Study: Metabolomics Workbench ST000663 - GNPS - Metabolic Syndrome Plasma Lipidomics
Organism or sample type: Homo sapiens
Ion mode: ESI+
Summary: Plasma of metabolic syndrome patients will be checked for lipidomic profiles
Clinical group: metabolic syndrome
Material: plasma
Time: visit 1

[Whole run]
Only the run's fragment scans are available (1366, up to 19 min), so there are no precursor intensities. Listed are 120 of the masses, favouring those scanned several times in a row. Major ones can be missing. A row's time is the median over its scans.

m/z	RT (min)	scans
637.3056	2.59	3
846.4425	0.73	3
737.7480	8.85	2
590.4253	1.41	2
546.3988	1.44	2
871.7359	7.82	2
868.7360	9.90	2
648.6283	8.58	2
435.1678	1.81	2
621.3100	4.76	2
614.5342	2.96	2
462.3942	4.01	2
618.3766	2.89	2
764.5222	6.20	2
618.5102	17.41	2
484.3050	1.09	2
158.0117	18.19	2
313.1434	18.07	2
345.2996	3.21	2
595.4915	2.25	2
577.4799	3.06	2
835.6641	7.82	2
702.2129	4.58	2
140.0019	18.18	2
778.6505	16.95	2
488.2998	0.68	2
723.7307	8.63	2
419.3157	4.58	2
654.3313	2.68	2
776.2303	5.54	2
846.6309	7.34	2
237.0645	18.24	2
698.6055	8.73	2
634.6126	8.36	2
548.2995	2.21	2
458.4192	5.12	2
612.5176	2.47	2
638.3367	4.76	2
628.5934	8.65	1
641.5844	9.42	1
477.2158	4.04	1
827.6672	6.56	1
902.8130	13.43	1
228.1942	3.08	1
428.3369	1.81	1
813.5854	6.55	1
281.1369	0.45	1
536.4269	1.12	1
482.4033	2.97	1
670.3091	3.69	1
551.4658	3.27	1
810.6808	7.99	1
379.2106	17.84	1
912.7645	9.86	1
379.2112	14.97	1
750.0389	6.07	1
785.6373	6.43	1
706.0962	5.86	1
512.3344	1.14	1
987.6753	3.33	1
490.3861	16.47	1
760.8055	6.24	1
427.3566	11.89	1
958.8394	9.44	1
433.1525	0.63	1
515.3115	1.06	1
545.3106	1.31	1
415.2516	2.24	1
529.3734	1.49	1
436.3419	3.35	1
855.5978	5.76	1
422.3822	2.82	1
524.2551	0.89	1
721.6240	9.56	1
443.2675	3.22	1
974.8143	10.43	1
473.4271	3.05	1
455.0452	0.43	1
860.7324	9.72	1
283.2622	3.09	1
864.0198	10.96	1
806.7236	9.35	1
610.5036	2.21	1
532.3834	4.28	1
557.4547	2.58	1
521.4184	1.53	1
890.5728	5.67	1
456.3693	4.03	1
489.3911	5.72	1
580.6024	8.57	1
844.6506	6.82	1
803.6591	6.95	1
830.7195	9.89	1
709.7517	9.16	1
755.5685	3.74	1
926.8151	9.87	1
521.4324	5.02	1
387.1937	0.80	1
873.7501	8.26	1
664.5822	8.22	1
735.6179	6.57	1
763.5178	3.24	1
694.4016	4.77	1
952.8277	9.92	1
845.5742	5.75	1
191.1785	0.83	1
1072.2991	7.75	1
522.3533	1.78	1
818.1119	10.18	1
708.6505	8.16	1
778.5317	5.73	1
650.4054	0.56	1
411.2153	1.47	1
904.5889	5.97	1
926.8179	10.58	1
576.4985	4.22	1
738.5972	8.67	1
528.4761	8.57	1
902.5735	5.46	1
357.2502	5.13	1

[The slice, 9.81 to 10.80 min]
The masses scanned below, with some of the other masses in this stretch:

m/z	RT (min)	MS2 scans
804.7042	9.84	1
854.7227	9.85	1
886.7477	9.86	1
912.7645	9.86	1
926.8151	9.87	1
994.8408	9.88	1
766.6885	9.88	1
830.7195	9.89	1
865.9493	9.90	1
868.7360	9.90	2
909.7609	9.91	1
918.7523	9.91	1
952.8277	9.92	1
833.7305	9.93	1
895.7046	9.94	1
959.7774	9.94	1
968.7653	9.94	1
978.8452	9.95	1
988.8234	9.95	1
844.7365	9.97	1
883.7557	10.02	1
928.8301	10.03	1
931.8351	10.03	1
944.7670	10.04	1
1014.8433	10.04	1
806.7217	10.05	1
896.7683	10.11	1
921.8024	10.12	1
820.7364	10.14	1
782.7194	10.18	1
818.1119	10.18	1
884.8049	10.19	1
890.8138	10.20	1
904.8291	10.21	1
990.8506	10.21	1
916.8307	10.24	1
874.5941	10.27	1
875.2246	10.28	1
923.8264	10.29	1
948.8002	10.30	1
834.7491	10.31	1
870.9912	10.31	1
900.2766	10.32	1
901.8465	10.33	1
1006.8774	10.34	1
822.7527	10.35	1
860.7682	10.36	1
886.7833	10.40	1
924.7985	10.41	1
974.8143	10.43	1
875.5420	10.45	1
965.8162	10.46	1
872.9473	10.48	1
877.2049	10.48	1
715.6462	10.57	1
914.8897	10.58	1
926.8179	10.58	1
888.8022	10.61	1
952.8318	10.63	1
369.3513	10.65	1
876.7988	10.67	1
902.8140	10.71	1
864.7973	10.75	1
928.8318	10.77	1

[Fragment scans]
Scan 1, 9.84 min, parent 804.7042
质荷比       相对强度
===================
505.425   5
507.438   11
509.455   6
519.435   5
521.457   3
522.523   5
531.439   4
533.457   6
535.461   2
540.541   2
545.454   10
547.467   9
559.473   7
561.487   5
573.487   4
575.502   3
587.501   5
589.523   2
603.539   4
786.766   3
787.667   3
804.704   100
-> Ion formula C50H94NO6+; adduct and structure open. Confidence 0.98. Likely class: Glycerolipids.

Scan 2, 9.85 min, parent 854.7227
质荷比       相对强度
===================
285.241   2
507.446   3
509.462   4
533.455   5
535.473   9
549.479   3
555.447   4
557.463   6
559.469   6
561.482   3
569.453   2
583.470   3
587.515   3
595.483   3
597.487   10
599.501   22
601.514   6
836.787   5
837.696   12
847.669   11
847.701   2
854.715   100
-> Assigned ions: 837.696 C54H93O6+, 599.501 C39H67O4+, 597.487 C39H65O4+, 559.469 C36H63O4+, 535.473 C34H63O4+, 533.455 C34H61O4+. Formula only (level 4): ion C54H96NO6+; adduct uncertain.

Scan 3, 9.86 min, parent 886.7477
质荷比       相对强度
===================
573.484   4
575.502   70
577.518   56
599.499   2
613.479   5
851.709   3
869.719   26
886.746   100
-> Peaks explained: 869.719 C55H97O7+, 577.518 C37H69O4+, 575.502 C37H67O4+. Ion formula probably C55H100NO7+.

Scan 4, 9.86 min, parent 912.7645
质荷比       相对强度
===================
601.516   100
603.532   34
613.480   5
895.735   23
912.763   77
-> Fragments: 895.735 C57H99O7+, 613.480 C39H65O5+, 603.532 C39H71O4+, 601.516 C39H69O4+. Ion formula probably C57H102NO7+.

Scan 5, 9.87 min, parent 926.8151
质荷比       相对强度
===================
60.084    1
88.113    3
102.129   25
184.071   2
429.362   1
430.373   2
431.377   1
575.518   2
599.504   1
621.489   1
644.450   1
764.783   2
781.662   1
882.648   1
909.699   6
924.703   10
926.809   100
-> Fragments with one fitting formula: 102.129 C6H16N+, 88.113 C5H14N+. Formula: undetermined. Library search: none.

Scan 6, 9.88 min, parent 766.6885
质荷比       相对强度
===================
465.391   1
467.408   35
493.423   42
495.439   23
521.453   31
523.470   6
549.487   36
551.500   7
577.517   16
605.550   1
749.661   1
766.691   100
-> Peaks explained: 577.517 C37H69O4+, 549.487 C35H65O4+, 521.453 C33H61O4+, 495.439 C31H59O4+, 493.423 C31H57O4+, 467.408 C29H55O4+. Lipid: TG 44:1 (C47H88O6, [M+NH4]+). Only the total of carbons and double bonds is known.

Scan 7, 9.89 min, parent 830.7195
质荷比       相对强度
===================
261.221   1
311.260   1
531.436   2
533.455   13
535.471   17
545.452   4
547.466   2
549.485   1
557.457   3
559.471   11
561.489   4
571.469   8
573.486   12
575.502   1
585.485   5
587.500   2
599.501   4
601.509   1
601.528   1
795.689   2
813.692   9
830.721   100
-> Assigned ions: 573.486 C37H65O4+, 535.471 C34H63O4+, 533.455 C34H61O4+. triacylglycerol; TG 49:4; C52H92O6; [M+NH4]+.

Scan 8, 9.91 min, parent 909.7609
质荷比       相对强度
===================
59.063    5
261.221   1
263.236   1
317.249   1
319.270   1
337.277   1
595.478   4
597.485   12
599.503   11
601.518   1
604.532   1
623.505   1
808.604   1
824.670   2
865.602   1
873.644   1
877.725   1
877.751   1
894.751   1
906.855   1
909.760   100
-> Ion formula probably C57H101N2O6+. This ion alone may not settle the call. Confidence 0.85.

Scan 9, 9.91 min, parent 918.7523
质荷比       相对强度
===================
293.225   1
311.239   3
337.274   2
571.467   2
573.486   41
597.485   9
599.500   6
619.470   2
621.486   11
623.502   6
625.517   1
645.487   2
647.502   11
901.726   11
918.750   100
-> Peaks explained: 901.726 C59H97O6+, 647.502 C43H67O4+, 573.486 C37H65O4+. Lipid: TG 56:9 (C59H96O6, [M+NH4]+). Only the total of carbons and double bonds is known.

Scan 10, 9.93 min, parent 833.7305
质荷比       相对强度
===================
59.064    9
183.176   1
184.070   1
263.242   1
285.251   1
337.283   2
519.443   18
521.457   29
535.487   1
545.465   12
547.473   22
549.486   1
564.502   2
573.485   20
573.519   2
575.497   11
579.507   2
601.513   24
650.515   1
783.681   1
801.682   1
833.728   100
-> Ion formula probably C51H97N2O6+. This ion alone may not settle the call. Confidence 0.78.

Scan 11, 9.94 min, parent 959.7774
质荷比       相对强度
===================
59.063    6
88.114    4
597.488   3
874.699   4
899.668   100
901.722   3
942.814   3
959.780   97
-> Ion formula C61H103N2O6+; adduct and structure open. This ion alone may not settle the call.

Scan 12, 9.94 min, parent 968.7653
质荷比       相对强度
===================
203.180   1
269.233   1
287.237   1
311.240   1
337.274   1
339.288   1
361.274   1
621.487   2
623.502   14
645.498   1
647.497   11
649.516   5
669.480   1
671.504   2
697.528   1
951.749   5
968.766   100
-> Assigned product ions: 951.749 C63H99O6+, 649.516 C43H69O4+, 623.502 C41H67O4+. triacylglycerol; TG 60:12; C63H98O6; [M+NH4]+.

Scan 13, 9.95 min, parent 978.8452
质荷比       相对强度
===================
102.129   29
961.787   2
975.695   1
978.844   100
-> Ion formula probably C63H112NO6+. This scan alone may not settle the call.

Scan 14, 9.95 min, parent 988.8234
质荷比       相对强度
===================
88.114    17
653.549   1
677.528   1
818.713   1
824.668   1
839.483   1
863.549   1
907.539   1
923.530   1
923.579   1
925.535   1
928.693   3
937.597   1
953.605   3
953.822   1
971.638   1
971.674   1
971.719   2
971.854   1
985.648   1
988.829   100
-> Ion formula probably C64H110NO6+. This scan alone may not settle the call.

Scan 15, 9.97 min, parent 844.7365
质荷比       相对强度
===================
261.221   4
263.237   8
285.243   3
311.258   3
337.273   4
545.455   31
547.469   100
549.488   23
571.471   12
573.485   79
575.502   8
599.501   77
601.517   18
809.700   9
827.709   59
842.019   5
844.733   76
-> Peaks explained: 827.709 C53H95O6+, 599.501 C39H67O4+, 573.485 C37H65O4+, 547.469 C35H63O4+. triacylglycerol; TG 50:4; C53H94O6; [M+NH4]+.

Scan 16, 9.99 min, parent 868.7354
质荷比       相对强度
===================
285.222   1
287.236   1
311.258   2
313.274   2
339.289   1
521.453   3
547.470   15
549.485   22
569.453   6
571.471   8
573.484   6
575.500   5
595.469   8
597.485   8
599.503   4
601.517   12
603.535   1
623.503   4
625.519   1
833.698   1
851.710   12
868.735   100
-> Fragments: 851.710 C55H95O6+, 601.517 C39H69O4+, 549.485 C35H65O4+, 547.470 C35H63O4+. Level 3: TG 52:6 | C55H94O6 | [M+NH4]+.

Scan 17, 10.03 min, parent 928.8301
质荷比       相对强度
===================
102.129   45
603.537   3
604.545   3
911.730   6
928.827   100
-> Ion formula probably C59H110NO6+. This scan alone may not settle the call.

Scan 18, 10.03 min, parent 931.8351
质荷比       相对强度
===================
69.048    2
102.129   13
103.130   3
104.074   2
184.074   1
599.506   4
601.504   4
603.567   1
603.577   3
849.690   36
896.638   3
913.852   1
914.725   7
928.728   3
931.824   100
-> Ion formula probably C58H111N2O6+. This ion alone may not settle the call.

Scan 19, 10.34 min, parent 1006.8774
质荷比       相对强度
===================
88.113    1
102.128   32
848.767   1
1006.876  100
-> Ion formula C65H116NO6+; adduct and structure open. This scan alone may not settle the call. Confidence 0.93.

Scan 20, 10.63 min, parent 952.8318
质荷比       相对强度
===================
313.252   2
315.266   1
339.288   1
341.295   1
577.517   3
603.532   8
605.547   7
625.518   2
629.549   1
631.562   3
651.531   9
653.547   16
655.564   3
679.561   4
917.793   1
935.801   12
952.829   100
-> Fragments: 935.801 C61H107O6+, 653.547 C43H73O4+, 651.531 C43H71O4+, 605.547 C39H73O4+, 603.532 C39H71O4+, 577.517 C37H69O4+. Lipid: TG 58:6 (C61H106O6, [M+NH4]+).

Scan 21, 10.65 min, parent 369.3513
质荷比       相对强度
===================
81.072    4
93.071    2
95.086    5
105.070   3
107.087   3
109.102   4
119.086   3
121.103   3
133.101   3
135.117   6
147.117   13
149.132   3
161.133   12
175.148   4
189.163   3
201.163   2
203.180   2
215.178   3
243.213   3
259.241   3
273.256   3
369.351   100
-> Assigned product ions: 161.133 C12H17+, 147.117 C11H15+. Ion formula C27H45+; adduct and structure open. Confidence 1.00. Likely class: Steroids and steroid derivatives.

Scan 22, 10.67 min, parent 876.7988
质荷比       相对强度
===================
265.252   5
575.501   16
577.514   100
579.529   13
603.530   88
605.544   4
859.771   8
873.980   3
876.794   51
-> Assigned product ions: 859.771 C55H103O6+, 575.501 C37H67O4+, 265.252 C18H33O+. [M+NH4]+ of TG 52:2, C55H102O6 (rule-based lipid annotation).

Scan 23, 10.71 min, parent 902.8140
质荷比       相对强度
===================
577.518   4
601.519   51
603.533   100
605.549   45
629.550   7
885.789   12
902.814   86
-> Assigned ions: 885.789 C57H105O6+, 629.550 C41H73O4+, 605.549 C39H73O4+, 603.533 C39H71O4+, 601.519 C39H69O4+, 577.518 C37H69O4+. Level 3: TG 54:3 | C57H104O6 | [M+NH4]+. Sum composition; the individual chains are not resolved.

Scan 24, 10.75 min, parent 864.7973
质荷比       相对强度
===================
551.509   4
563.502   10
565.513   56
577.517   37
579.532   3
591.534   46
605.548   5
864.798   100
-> Fragment formulas: 591.534 C38H71O4+, 577.517 C37H69O4+, 563.502 C36H67O4+. [M+NH4]+ of TG 51:1, C54H102O6 (rule-based lipid annotation).

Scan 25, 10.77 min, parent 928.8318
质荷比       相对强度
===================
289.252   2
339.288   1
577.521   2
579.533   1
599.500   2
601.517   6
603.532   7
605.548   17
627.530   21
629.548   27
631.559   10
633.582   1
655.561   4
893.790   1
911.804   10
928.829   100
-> Assigned ions: 911.804 C59H107O6+, 629.548 C41H73O4+, 605.548 C39H73O4+, 603.532 C39H71O4+, 601.517 C39H69O4+, 577.521 C37H69O4+. Level 3: TG 56:4 | C59H106O6 | [M+NH4]+. Only the total of carbons and double bonds is known.

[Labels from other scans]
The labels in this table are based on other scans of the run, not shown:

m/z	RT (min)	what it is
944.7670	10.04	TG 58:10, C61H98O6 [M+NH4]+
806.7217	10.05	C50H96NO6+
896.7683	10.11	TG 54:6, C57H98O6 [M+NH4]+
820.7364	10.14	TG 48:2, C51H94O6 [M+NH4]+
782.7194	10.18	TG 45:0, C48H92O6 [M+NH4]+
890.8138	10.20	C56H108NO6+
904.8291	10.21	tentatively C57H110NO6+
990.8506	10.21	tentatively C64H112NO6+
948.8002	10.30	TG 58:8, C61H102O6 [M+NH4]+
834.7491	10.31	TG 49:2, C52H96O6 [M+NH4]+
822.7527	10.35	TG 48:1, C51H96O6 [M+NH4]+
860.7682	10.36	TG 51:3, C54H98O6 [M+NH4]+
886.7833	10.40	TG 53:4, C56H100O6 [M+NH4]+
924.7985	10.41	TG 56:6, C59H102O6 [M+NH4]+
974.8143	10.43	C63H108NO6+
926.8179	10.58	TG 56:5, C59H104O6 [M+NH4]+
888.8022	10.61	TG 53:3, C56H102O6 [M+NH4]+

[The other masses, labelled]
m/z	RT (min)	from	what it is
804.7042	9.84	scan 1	C50H94NO6+
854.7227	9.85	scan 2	C54H96NO6+
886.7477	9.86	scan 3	tentatively C55H100NO7+
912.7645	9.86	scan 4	tentatively C57H102NO7+
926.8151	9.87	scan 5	unknown
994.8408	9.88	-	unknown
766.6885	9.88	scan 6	TG 44:1, C47H88O6 [M+NH4]+
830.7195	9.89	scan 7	TG 49:4, C52H92O6 [M+NH4]+
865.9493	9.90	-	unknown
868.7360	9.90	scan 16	TG 52:6, C55H94O6 [M+NH4]+
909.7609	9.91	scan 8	tentatively C57H101N2O6+
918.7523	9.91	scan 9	TG 56:9, C59H96O6 [M+NH4]+
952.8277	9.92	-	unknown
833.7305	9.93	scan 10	tentatively C51H97N2O6+
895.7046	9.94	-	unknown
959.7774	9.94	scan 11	probably C61H103N2O6+
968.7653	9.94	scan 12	TG 60:12, C63H98O6 [M+NH4]+
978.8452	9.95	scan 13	tentatively C63H112NO6+
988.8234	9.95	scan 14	tentatively C64H110NO6+
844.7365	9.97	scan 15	TG 50:4, C53H94O6 [M+NH4]+
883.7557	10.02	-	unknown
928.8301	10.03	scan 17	tentatively C59H110NO6+
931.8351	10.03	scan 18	tentatively C58H111N2O6+
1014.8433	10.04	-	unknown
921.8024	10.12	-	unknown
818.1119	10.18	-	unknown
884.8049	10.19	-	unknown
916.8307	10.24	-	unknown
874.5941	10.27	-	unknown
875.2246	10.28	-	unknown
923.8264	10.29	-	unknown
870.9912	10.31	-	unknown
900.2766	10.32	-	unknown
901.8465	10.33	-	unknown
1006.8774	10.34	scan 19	probably C65H116NO6+
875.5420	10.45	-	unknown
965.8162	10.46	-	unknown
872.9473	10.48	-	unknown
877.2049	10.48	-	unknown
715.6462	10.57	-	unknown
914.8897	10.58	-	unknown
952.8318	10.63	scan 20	TG 58:6, C61H106O6 [M+NH4]+
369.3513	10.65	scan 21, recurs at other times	C27H45+ (perhaps background, or a peak's tail)
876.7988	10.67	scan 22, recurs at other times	TG 52:2, C55H102O6 [M+NH4]+ (perhaps background, or a peak's tail)
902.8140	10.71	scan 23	TG 54:3, C57H104O6 [M+NH4]+
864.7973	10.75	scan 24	TG 51:1, C54H102O6 [M+NH4]+
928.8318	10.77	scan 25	TG 56:4, C59H106O6 [M+NH4]+